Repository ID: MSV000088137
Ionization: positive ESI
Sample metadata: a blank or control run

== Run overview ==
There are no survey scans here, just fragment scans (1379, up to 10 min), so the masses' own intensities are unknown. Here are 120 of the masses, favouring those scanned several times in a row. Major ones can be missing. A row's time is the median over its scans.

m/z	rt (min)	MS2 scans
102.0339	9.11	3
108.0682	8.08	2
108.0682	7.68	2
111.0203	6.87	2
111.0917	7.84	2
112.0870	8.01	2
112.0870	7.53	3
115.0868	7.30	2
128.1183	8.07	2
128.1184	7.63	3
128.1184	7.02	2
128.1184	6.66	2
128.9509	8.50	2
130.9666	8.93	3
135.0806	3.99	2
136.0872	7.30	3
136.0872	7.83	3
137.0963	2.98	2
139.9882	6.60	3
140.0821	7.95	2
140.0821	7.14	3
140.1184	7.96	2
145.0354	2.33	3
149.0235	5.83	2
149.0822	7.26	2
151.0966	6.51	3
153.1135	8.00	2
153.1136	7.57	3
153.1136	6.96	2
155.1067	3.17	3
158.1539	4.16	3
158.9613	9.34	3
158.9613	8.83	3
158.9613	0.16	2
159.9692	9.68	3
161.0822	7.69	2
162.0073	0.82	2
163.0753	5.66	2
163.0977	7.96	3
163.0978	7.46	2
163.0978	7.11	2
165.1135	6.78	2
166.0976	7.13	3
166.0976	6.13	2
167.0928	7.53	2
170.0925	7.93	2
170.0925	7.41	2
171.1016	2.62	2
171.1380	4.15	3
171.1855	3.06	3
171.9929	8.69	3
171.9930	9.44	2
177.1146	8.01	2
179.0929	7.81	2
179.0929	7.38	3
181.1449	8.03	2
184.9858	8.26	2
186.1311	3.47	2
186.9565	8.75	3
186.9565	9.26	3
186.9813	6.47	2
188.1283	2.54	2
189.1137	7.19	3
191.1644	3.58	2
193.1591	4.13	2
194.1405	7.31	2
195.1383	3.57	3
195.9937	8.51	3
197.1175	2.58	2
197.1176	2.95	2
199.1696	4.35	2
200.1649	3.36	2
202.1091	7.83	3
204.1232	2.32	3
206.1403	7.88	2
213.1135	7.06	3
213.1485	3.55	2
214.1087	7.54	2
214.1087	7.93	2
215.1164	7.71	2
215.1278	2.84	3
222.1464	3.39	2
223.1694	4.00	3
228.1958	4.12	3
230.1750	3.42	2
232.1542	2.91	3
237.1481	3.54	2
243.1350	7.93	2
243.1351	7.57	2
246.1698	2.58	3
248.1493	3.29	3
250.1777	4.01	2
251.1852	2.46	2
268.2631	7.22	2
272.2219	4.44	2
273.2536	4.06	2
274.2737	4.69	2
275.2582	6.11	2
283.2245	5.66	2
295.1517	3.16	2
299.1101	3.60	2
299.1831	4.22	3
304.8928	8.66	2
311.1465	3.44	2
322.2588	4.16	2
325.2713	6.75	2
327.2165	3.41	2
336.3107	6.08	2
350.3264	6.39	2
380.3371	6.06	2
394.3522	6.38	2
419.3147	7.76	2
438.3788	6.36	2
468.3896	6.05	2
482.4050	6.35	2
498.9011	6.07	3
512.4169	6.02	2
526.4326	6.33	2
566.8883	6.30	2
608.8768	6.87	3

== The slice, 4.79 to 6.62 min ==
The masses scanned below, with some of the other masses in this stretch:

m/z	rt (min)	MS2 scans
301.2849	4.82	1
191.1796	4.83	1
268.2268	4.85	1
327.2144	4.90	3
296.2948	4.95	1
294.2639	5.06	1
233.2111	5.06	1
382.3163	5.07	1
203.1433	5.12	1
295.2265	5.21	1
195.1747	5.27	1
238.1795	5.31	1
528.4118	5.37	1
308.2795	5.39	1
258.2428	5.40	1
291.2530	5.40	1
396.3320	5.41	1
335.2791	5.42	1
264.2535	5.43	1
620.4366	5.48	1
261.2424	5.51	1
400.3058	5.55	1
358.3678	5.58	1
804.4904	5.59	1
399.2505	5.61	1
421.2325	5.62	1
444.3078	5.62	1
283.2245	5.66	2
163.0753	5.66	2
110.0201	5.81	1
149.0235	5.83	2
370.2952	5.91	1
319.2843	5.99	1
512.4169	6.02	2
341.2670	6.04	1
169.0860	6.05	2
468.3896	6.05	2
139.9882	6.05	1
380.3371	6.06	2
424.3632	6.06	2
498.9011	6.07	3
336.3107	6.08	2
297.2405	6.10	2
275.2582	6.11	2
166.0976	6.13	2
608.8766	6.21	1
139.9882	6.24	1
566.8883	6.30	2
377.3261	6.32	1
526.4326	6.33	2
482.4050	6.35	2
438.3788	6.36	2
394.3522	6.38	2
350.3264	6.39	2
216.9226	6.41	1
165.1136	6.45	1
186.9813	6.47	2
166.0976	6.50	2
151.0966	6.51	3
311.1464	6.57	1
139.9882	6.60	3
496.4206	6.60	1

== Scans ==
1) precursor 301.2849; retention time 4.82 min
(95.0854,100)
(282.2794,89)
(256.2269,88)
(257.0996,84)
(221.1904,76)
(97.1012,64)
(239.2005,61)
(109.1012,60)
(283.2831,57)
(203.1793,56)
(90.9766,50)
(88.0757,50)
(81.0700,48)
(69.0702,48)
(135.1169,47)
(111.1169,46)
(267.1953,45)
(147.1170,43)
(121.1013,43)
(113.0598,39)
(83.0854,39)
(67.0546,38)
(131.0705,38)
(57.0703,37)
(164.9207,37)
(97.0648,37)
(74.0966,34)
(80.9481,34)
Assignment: Losses from the precursor: C2H7N to 256.2269. Small ions: 111.1169 C8H15+, 109.1012 C8H13+, 97.1012 C7H13+, 97.0648 C6H9O+, 95.0854 C7H11+, 88.0757 C4H10NO+, 83.0854 C6H11+, 81.0700 C6H9+, 74.0966 C4H12N+, 69.0702 C5H9+, 67.0546 C5H7+, 57.0703 C4H9+.

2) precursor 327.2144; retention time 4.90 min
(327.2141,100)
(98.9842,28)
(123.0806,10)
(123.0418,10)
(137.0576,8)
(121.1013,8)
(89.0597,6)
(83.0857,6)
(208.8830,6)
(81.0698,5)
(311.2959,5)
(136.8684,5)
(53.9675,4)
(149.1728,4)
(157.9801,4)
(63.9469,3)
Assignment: Likely formula C16H32O5 ([M+Na]+, ion C16H32NaO5+). Another ion of the same compound would help confirm this.
Annotated peaks: 81.0698 C6H9+; 83.0857 C6H11+; 89.0597 C4H9O2+; 121.1013 C9H13+; 123.0418 C5H8NaO2+; 123.0806 C8H11O+; 137.0576 C6H10NaO2+ (C10H22O3 lost); 327.2141 C16H32NaO5+ precursor

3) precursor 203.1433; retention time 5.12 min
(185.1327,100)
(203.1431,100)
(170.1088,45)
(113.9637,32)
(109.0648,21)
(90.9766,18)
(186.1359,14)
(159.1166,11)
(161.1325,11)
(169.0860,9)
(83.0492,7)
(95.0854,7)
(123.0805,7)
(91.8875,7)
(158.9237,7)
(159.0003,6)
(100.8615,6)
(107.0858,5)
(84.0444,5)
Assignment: Ion formula C14H19O+; adduct and structure open.
Chance of each structure for C14H18O [M+H]+: 6-methyl-10-methylidenetricyclo[7.2.1.01,6]dodec-2-en-7-one, C=C1CC23C=CCCC2(C)C(=O)CC1C3, p=14%; C=C1C2C3C4OC3(C)C1C4C21CCCC1, p=8%; none of these, p=78%
Annotated peaks: 83.0492 C5H7O+ (C9H12 lost); 95.0854 C7H11+ (C7H8O lost); 107.0858 C8H11+ (C6H8O lost); 109.0648 C7H9O+ (C7H10 lost); 123.0805 C8H11O+ (C6H8 lost); 159.1166 C12H15+ (C2H4O lost); 161.1325 C12H17+ (C2H2O lost); 170.1088 C13H14+•; 185.1327 C14H17+ (H2O lost); 203.1431 C14H19O+ precursor

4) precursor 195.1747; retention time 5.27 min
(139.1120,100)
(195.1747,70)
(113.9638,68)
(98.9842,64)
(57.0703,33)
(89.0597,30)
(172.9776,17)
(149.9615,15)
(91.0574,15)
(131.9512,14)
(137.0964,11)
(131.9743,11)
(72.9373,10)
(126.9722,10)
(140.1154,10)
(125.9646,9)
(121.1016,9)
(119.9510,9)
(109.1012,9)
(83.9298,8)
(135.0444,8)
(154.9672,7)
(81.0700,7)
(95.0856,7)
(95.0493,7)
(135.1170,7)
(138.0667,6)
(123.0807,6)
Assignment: Likely formula C13H22O ([M+H]+, ion C13H23O+).

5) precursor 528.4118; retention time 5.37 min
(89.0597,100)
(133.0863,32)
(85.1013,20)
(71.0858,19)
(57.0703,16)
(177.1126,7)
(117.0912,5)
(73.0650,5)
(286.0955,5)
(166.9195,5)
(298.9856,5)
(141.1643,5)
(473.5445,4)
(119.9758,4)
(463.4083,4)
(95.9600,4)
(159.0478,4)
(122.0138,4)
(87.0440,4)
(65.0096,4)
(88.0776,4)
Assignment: Tentatively CCCCCCCCCCOCCOCCOCCOCCOCCOCCOCCOCCO or a related isomer (C26H54O9, [M+NH4]+).
Annotated peaks: 57.0703 C4H9+; 71.0858 C5H11+; 73.0650 C4H9O+; 85.1013 C6H13+; 89.0597 C4H9O2+; 117.0912 C6H13O2+; 133.0863 C6H13O3+; 141.1643 C10H21+; 177.1126 C8H17O4+

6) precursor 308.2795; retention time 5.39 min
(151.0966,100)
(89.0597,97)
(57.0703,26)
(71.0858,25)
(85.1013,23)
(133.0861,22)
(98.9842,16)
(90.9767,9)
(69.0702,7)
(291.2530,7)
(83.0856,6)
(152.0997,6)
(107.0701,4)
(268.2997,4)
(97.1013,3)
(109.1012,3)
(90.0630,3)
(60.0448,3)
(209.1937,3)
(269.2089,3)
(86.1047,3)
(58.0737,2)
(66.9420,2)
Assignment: Likely formula C16H34O4 ([M+NH4]+, ion C16H38NO4+). Likely class: Organooxygen compounds.
Chance of each structure for C16H34O4 [M+NH4]+: 2-[2-(2-decoxyethoxy)ethoxy]ethanol, CCCCCCCCCCOCCOCCOCCO, p=49%; 2-[2-[2-(8-methylnonoxy)ethoxy]ethoxy]ethanol, CC(C)CCCCCCCOCCOCCOCCO, p=14%; 2-[2-[2-(3-methylnonoxy)ethoxy]ethoxy]ethanol, CCCCCCC(C)CCOCCOCCOCCO, p=6%; 2-[2-[2-(7-methylnonoxy)ethoxy]ethoxy]ethanol, CCC(C)CCCCCCOCCOCCOCCO, p=4%; none of these, p=27%
Annotated peaks: 57.0703 C4H9+; 69.0702 C5H9+; 71.0858 C5H11+; 83.0856 C6H11+; 85.1013 C6H13+; 151.0966 C6H15O4+ (C10H23N lost); 291.2530 C16H35O4+ (NH3 lost)

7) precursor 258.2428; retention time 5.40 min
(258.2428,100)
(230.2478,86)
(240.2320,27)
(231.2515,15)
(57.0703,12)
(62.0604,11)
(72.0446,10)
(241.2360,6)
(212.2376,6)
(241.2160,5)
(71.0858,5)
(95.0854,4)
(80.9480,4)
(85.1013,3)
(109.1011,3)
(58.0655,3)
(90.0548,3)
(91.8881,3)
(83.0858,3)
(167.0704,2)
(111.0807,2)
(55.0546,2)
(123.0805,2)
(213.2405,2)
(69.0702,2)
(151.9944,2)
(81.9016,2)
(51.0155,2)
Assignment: Ion formula C15H32NO2+; adduct and structure open. Likely class: Carboxylic acids and derivatives.
Annotated peaks: 57.0703 C4H9+; 62.0604 C2H8NO+ (C13H24O lost); 71.0858 C5H11+ (C10H21NO2 lost); 72.0446 C3H6NO+ (C12H26O lost); 95.0854 C7H11+; 212.2376 C14H30N+ (CH2O2 lost); 230.2478 C14H32NO+ (CO lost); 240.2320 C15H30NO+ (H2O lost); 241.2160 C15H29O2+ (NH3 lost); 258.2428 C15H32NO2+ precursor

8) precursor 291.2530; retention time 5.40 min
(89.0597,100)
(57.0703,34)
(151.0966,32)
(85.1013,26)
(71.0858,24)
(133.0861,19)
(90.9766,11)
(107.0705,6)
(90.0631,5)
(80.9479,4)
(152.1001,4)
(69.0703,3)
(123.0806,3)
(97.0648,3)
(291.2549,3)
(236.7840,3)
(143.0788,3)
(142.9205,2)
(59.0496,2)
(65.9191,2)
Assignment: Comes out with scan 6, and together they fit one molecule, C16H34O4, as [M+NH4]+ there and [M+H]+ here. [M+H]+ of C16H34O4; probably 2-[2-(2-decoxyethoxy)ethoxy]ethanol, CCCCCCCCCCOCCOCCOCCO or a near isomer. Likely class: Organooxygen compounds.
Annotated peaks: 57.0703 C4H9+; 71.0858 C5H11+; 85.1013 C6H13+; 107.0705 C4H11O3+ (C12H24O lost); 151.0966 C6H15O4+ (C10H20 lost); 291.2549 C16H35O4+ precursor

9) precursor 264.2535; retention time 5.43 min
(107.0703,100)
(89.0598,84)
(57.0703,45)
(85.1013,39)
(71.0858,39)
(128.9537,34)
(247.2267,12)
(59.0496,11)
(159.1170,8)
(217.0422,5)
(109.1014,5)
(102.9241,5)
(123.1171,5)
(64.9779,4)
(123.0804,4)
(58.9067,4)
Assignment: Likely formula C14H30O3 ([M+NH4]+, ion C14H34NO3+). Likely class: Organooxygen compounds.
Chance of each structure for C14H30O3 [M+NH4]+: 2-(2-decoxyethoxy)ethanol, CCCCCCCCCCOCCOCCO, p=40%; 2-[2-(8-methylnonoxy)ethoxy]ethanol, CC(C)CCCCCCCOCCOCCO, p=9%; 2-[2-(7-methylnonoxy)ethoxy]ethanol, CCC(C)CCCCCCOCCOCCO, p=4%; 2-[2-(3-methylnonoxy)ethoxy]ethanol, CCCCCCC(C)CCOCCOCCO, p=3%; none of these, p=44%
Annotated peaks: 57.0703 C4H9+; 59.0496 C3H7O+; 71.0858 C5H11+; 85.1013 C6H13+; 107.0703 C4H11O3+ (C10H23N lost); 109.1014 C8H13+; 123.1171 C9H15+; 247.2267 C14H31O3+ (NH3 lost)

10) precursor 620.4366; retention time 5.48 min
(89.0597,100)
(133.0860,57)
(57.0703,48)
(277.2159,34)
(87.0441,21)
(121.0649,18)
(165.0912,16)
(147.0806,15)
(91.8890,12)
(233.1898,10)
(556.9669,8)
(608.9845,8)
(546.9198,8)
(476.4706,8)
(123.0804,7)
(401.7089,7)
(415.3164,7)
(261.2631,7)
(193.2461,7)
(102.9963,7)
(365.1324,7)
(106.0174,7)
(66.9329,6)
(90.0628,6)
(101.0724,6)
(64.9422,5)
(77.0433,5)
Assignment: Tentatively CCCCCCCCc1ccc(OCCOCCOCCOCCOCCOCCOCCOCCOCCO)cc1 or a related isomer (C32H58O10, [M+NH4]+).
Annotated peaks: 57.0703 C4H9+; 87.0441 C4H7O2+; 89.0597 C4H9O2+; 121.0649 C8H9O+; 123.0804 C8H11O+; 133.0860 C6H13O3+; 147.0806 C10H11O+; 165.0912 C10H13O2+; 233.1898 C16H25O+; 277.2159 C18H29O2+

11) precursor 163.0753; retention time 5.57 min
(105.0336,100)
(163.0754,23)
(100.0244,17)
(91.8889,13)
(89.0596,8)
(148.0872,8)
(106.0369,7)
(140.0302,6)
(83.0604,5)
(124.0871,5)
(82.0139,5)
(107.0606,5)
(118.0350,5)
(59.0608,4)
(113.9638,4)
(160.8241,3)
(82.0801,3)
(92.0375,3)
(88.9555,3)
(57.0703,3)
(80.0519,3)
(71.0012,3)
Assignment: Ion formula C10H11O2+; adduct and structure open. Possibly formed in the source.
Annotated peaks: 105.0336 C7H5O+ (C3H6O lost); 163.0754 C10H11O2+ precursor

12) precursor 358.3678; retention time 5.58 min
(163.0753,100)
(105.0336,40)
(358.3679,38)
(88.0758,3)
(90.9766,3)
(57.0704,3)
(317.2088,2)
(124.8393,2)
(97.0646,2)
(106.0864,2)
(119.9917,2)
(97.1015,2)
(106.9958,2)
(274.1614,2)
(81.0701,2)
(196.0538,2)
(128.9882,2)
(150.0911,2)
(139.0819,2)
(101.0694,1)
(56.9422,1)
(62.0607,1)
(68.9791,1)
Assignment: Ion formula C22H48NO2+; adduct and structure open.

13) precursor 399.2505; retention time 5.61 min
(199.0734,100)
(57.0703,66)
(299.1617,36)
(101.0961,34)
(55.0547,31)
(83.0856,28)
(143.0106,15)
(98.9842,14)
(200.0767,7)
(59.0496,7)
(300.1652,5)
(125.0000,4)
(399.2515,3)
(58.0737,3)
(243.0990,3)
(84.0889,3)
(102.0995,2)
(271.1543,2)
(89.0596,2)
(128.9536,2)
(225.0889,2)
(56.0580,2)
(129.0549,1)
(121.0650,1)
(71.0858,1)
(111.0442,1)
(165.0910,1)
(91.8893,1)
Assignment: Best structure, with high confidence: Tri(butoxyethyl)phosphate, CCCCOCCOP(=O)(OCCOCCCC)OCCOCCCC (C18H39O7P, [M+H]+). Likely class: Organic phosphoric acids and derivatives.
Chance of each structure for C18H39O7P [M+H]+: Tri(butoxyethyl)phosphate, CCCCOCCOP(=O)(OCCOCCCC)OCCOCCCC, p=97%; none of these, p=3%
Annotated peaks: 55.0547 C4H7+; 57.0703 C4H9+ (*CCCC); 59.0496 C3H7O+; 83.0856 C6H11+; 98.9842 H4O4P+; 101.0961 C6H13O+ (*CCOCCCC); 125.0000 C2H6O4P+; 143.0106 C2H8O5P+; 199.0734 C6H16O5P+; 299.1617 C12H28O6P+ (*OP(=O)(OCCOCCCC)OCCOCCCC); 399.2515 C18H40O7P+ precursor

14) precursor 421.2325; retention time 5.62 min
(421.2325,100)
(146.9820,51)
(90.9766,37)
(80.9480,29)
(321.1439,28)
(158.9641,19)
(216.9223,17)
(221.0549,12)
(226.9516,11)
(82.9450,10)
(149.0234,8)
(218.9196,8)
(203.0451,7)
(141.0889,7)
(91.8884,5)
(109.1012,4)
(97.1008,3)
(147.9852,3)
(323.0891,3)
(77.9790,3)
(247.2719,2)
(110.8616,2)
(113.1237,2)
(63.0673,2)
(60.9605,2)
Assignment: Appears at about the same time as scan 13, and the two masses fit one molecule, C18H39O7P, as [M+H]+ there and [M+Na]+ here. [M+Na]+ of C18H39O7P, probably Tri(butoxyethyl)phosphate, CCCCOCCOP(=O)(OCCOCCCC)OCCOCCCC.

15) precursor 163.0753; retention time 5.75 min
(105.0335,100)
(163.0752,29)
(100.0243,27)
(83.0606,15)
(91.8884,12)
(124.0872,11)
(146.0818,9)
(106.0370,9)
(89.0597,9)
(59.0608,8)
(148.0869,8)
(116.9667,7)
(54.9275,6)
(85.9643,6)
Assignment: Ion formula C10H11O2+; adduct and structure open.
Chance of each structure: Benzoylacetone, CC(=O)CC(=O)c1ccccc1 as [M+H]+, p=41%; Allyl benzoate, C=CCOC(=O)c1ccccc1 as [M+H]+, p=6%; 3-hydroxypropyl benzoate, O=C(OCCCO)c1ccccc1 as [M+H-H2O]+, p=3%; none of these, p=50%
Annotated peaks: 105.0335 C7H5O+ (C3H6O lost); 163.0752 C10H11O2+ precursor

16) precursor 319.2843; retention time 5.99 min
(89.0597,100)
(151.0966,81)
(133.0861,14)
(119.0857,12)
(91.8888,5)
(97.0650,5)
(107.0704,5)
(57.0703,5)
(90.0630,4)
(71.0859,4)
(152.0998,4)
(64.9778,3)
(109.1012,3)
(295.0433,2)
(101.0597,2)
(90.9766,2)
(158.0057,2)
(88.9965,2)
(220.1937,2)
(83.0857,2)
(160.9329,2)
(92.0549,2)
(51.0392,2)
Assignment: [M+H]+ of C18H38O4. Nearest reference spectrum Triethylene Glycol Monododecyl Ether, C(CCCCC)CCCCCCOCCOCCOCCO; the fit is partial, so an isomer is as likely. Chain isomers are possible.
Annotated peaks: 57.0703 C4H9+; 71.0859 C5H11+; 107.0704 C4H11O3+; 151.0966 C6H15O4+ (C12H24 lost)

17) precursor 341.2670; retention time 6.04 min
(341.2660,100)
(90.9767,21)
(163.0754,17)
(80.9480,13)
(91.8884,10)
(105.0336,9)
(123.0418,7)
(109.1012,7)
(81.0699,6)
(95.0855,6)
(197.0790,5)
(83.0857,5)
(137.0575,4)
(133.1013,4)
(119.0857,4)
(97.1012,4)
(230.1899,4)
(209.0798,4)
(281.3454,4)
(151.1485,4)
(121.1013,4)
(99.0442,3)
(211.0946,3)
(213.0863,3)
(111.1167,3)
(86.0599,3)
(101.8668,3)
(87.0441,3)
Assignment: Comes out with scan 16, and together they fit one molecule, C18H38O4, as [M+H]+ there and [M+Na]+ here. So this ion is probably C18H38NaO4+.

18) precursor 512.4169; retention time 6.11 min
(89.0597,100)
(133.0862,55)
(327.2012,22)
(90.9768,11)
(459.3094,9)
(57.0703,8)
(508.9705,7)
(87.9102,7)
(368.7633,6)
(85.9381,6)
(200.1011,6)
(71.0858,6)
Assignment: Likely formula C26H54O8 ([M+NH4]+, ion C26H58NO8+).
Annotated peaks: 57.0703 C4H9+; 71.0858 C5H11+; 89.0597 C4H9O2+; 133.0862 C6H13O3+; 327.2012 C14H31O8+ (C12H27N lost)

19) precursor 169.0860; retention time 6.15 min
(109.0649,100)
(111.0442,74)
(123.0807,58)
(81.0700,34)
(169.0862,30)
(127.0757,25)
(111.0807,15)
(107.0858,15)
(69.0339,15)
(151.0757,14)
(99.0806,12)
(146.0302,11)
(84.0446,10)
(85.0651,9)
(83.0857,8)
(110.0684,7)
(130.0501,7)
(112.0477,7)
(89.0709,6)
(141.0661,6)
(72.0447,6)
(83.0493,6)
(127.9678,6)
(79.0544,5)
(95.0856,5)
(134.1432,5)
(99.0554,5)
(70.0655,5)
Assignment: Likely formula C9H12O3 ([M+H]+, ion C9H13O3+).
Chance of each structure for C9H12O3 [M+H]+: 3-methyl-2-(3-oxobutyl)-2H-furan-5-one, CC(=O)CCC1OC(=O)C=C1C, p=40%; 3,5-dimethyl-5-(2-oxopropyl)furan-2-one, CC(=O)CC1(C)C=C(C)C(=O)O1, p=10%; CC(=O)CCC1=C(C)COC1=O (in silico), p=5%; none of these, p=45%
Annotated peaks: 69.0339 C4H5O+ (C5H8O2 lost); 79.0544 C6H7+ (C3H6O3 lost); 81.0700 C6H9+ (C3H4O3 lost); 83.0493 C5H7O+ (C4H6O2 lost); 83.0857 C6H11+ (C3H2O3 lost); 85.0651 C5H9O+ (C4H4O2 lost); 95.0856 C7H11+ (C2H2O3 lost); 99.0806 C6H11O+ (C3H2O2 lost); 107.0858 C8H11+ (CH2O3 lost); 109.0649 C7H9O+ (C2H4O2 lost); 111.0442 C6H7O2+ (C3H6O lost); 111.0807 C7H11O+ (C2H2O2 lost); 123.0807 C8H11O+ (CH2O2 lost); 127.0757 C7H11O2+ (C2H2O lost); 151.0757 C9H11O2+ (H2O lost); 169.0862 C9H13O3+ precursor

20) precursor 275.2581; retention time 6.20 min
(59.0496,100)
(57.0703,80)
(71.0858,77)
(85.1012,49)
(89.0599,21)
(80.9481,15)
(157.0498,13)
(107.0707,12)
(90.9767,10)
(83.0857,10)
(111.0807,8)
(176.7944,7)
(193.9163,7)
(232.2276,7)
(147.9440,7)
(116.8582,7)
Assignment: Likely formula C16H34O3 ([M+H]+, ion C16H35O3+). Likely class: Organooxygen compounds.
Chance of each structure for C16H34O3 [M+H]+: 1-(1-decoxypropan-2-yloxy)propan-2-ol, CCCCCCCCCCOCC(C)OCC(C)O, p=36%; 2-(2-dodecoxyethoxy)ethanol, CCCCCCCCCCCCOCCOCCO, p=8%; 2-(2-decoxypropoxy)propan-1-ol, CCCCCCCCCCOC(C)COC(C)CO, p=4%; none of these, p=52%
Annotated peaks: 57.0703 C4H9+; 59.0496 C3H7O+; 71.0858 C5H11+; 83.0857 C6H11+; 85.1012 C6H13+ (C10H22O3 lost); 107.0707 C4H11O3+ (C12H24 lost); 111.0807 C7H11O+

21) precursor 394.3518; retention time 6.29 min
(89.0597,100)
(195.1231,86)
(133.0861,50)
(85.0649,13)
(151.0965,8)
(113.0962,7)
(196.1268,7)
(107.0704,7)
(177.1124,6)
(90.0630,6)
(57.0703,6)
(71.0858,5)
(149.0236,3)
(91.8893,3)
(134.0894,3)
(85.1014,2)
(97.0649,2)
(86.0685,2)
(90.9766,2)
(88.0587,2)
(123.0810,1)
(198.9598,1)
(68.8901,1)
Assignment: Likely formula C21H44O5 ([M+NH4]+, ion C21H48NO5+). Likely class: Organooxygen compounds.
Chance of each structure for C21H44O5 [M+NH4]+: 2-[2-[2-(2-tridecoxyethoxy)ethoxy]ethoxy]ethanol, CCCCCCCCCCCCCOCCOCCOCCOCCO, p=13%; 2-[2-[2-(2-tridecan-7-yloxyethoxy)ethoxy]ethoxy]ethanol, CCCCCCC(CCCCCC)OCCOCCOCCOCCO, p=6%; CCCCCCCCCCCC(C)OCCOCCOCCOCCO (in silico), p=4%; none of these, p=77%
Annotated peaks: 57.0703 C4H9+; 71.0858 C5H11+; 85.0649 C5H9O+; 107.0704 C4H11O3+; 113.0962 C7H13O+; 151.0965 C6H15O4+; 195.1231 C8H19O5+ (C13H29N lost)

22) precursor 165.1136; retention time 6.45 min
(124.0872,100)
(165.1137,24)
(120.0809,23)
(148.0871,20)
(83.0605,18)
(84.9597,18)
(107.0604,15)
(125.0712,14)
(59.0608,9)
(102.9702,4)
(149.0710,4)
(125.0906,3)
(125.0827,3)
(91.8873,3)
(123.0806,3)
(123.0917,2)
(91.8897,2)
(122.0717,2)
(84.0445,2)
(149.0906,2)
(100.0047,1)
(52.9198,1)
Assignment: Ion formula C8H13N4+; adduct and structure open.
Annotated peaks: 59.0608 C2H7N2+ (C6H6N2 lost); 83.0605 C4H7N2+ (C4H6N2 lost); 107.0604 C6H7N2+ (C2H6N2 lost); 124.0872 C6H10N3+ (C2H3N lost); 148.0871 C8H10N3+ (NH3 lost); 165.1137 C8H13N4+ precursor

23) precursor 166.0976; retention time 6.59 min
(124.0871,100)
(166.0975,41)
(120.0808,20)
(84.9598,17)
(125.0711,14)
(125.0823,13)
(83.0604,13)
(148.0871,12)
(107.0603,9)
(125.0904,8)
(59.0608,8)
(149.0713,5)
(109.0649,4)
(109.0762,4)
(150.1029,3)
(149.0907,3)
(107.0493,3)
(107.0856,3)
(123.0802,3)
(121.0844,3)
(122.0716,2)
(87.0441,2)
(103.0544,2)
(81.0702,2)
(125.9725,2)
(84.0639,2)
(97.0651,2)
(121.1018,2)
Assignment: Likely formula C8H11N3O ([M+H]+, ion C8H12N3O+).
Chance of each structure for C8H11N3O [M+H]+: N-(2,5-dimethylpyrimidin-4-yl)acetamide, CC(=O)Nc1nc(C)ncc1C (in silico), p=9%; CC(=O)Nc1cnc(C)nc1C (in silico), p=4%; CC(=O)Nc1nc(C)cnc1C (in silico), p=4%; none of these, p=83%
Annotated peaks: 59.0608 C2H7N2+ (C6H5NO lost); 83.0604 C4H7N2+ (C4H5NO lost); 107.0603 C6H7N2+ (C2H5NO lost); 109.0649 C7H9O+ (CH3N3 lost); 124.0871 C6H10N3+ (C2H2O lost); 125.0711 C6H9N2O+ (C2H3N lost); 148.0871 C8H10N3+ (H2O lost); 149.0713 C8H9N2O+ (NH3 lost); 166.0975 C8H12N3O+ precursor

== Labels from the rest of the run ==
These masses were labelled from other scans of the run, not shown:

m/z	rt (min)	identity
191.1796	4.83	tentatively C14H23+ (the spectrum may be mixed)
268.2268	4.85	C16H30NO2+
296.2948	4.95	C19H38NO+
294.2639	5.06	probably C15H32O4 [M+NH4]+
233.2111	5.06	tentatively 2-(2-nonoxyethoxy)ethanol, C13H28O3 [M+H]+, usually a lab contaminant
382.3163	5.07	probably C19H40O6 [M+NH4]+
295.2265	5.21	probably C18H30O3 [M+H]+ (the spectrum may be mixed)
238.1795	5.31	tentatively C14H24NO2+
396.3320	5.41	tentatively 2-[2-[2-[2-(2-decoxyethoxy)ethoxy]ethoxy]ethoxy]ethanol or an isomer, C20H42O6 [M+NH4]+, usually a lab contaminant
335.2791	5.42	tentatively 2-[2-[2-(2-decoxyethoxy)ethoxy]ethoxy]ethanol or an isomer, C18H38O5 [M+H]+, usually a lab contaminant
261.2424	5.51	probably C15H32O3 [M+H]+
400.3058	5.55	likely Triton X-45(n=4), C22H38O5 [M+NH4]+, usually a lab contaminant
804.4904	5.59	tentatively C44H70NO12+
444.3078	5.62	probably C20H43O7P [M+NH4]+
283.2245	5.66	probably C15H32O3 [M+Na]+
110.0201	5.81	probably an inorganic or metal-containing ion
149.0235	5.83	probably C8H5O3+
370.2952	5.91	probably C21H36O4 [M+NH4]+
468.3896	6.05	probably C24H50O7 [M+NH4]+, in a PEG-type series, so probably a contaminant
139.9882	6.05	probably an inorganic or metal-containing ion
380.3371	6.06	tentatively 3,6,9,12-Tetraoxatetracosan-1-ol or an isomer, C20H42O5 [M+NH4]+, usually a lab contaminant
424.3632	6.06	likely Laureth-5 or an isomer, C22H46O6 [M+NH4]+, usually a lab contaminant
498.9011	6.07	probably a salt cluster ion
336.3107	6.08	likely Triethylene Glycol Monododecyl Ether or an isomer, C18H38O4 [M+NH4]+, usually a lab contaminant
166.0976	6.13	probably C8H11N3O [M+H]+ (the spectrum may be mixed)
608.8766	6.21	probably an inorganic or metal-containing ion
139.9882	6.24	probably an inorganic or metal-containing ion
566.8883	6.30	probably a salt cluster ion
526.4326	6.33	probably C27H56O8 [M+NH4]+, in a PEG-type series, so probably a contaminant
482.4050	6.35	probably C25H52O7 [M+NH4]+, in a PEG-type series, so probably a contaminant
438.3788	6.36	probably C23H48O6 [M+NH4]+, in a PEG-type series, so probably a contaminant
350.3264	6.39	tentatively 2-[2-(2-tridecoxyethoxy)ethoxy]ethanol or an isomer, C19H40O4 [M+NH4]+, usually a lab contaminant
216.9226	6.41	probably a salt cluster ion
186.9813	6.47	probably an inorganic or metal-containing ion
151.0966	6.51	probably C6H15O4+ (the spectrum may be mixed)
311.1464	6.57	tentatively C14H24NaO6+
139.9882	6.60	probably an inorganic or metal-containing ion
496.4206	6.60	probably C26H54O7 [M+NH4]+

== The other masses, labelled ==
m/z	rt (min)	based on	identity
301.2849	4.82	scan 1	unknown
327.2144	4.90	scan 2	probably C16H32O5 [M+Na]+
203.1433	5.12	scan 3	C14H19O+
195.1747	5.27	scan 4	probably C13H22O [M+H]+
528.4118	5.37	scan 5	tentatively CCCCCCCCCCOCCOCCOCCOCCOCCOCCOCCOCCO or an isomer, C26H54O9 [M+NH4]+, usually a lab contaminant
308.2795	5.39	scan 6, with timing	probably [M+NH4]+ of the molecule that gives 291.2530 (likely 2-[2-(2-decoxyethoxy)ethoxy]ethanol or an isomer), usually a lab contaminant
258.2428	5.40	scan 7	C15H32NO2+
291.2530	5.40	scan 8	likely 2-[2-(2-decoxyethoxy)ethoxy]ethanol or an isomer, C16H34O4 [M+H]+, usually a lab contaminant
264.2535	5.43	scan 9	probably C14H30O3 [M+NH4]+
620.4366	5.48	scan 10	tentatively CCCCCCCCc1ccc(OCCOCCOCCOCCOCCOCCOCCOCCOCCO)cc1 or an isomer, C32H58O10 [M+NH4]+, usually a lab contaminant
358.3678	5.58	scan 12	probably C22H48NO2+
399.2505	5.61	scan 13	Tri(butoxyethyl)phosphate, C18H39O7P [M+H]+, usually a lab contaminant
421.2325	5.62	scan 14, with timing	probably [M+Na]+ of the molecule that gives 399.2505 (Tri(butoxyethyl)phosphate), usually a lab contaminant
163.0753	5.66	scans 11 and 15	C10H11O2+
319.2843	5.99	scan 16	tentatively Triethylene Glycol Monododecyl Ether or an isomer, C18H38O4 [M+H]+, usually a lab contaminant
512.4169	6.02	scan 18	probably C26H54O8 [M+NH4]+, in a PEG-type series, so probably a contaminant
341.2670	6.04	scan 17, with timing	probably [M+Na]+ of the molecule that gives 336.3107 (likely Triethylene Glycol Monododecyl Ether or an isomer), usually a lab contaminant
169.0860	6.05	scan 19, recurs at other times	probably C9H12O3 [M+H]+ (perhaps background, or a peak's tail)
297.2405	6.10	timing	probably [M+Na]+ of the molecule that gives 275.2582 (C16H34O3)
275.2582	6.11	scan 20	probably C16H34O3 [M+H]+
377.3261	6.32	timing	probably [M+H]+ of the molecule that gives 394.3522 (C21H44O5), in a PEG-type series, so probably a contaminant
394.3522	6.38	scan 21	probably C21H44O5 [M+NH4]+, in a PEG-type series, so probably a contaminant
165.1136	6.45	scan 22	C8H13N4+
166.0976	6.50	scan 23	probably C8H11N3O [M+H]+

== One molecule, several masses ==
- At 5.40 min, 2 masses probably come from one molecule, likely 2-[2-(2-decoxyethoxy)ethoxy]ethanol or an isomer (C16H34O4), usually a lab contaminant: 291.2530 [M+H]+ and 308.2795 [M+NH4]+.
- At 5.61 min, 2 masses probably come from one molecule, Tri(butoxyethyl)phosphate (C18H39O7P), usually a lab contaminant: 399.2505 [M+H]+ and 421.2325 [M+Na]+.
- At 6.08 min, 2 masses probably come from one molecule, likely Triethylene Glycol Monododecyl Ether or an isomer (C18H38O4), usually a lab contaminant: 336.3107 [M+NH4]+ and 341.2670 [M+Na]+.
- At 6.11 min, 2 masses probably come from one molecule, C16H34O3: 275.2582 [M+H]+ and 297.2405 [M+Na]+.
- At 6.38 min, 2 masses probably come from one molecule, C21H44O5, in a PEG-type series, so probably a contaminant: 394.3522 [M+NH4]+ and 377.3261 [M+H]+.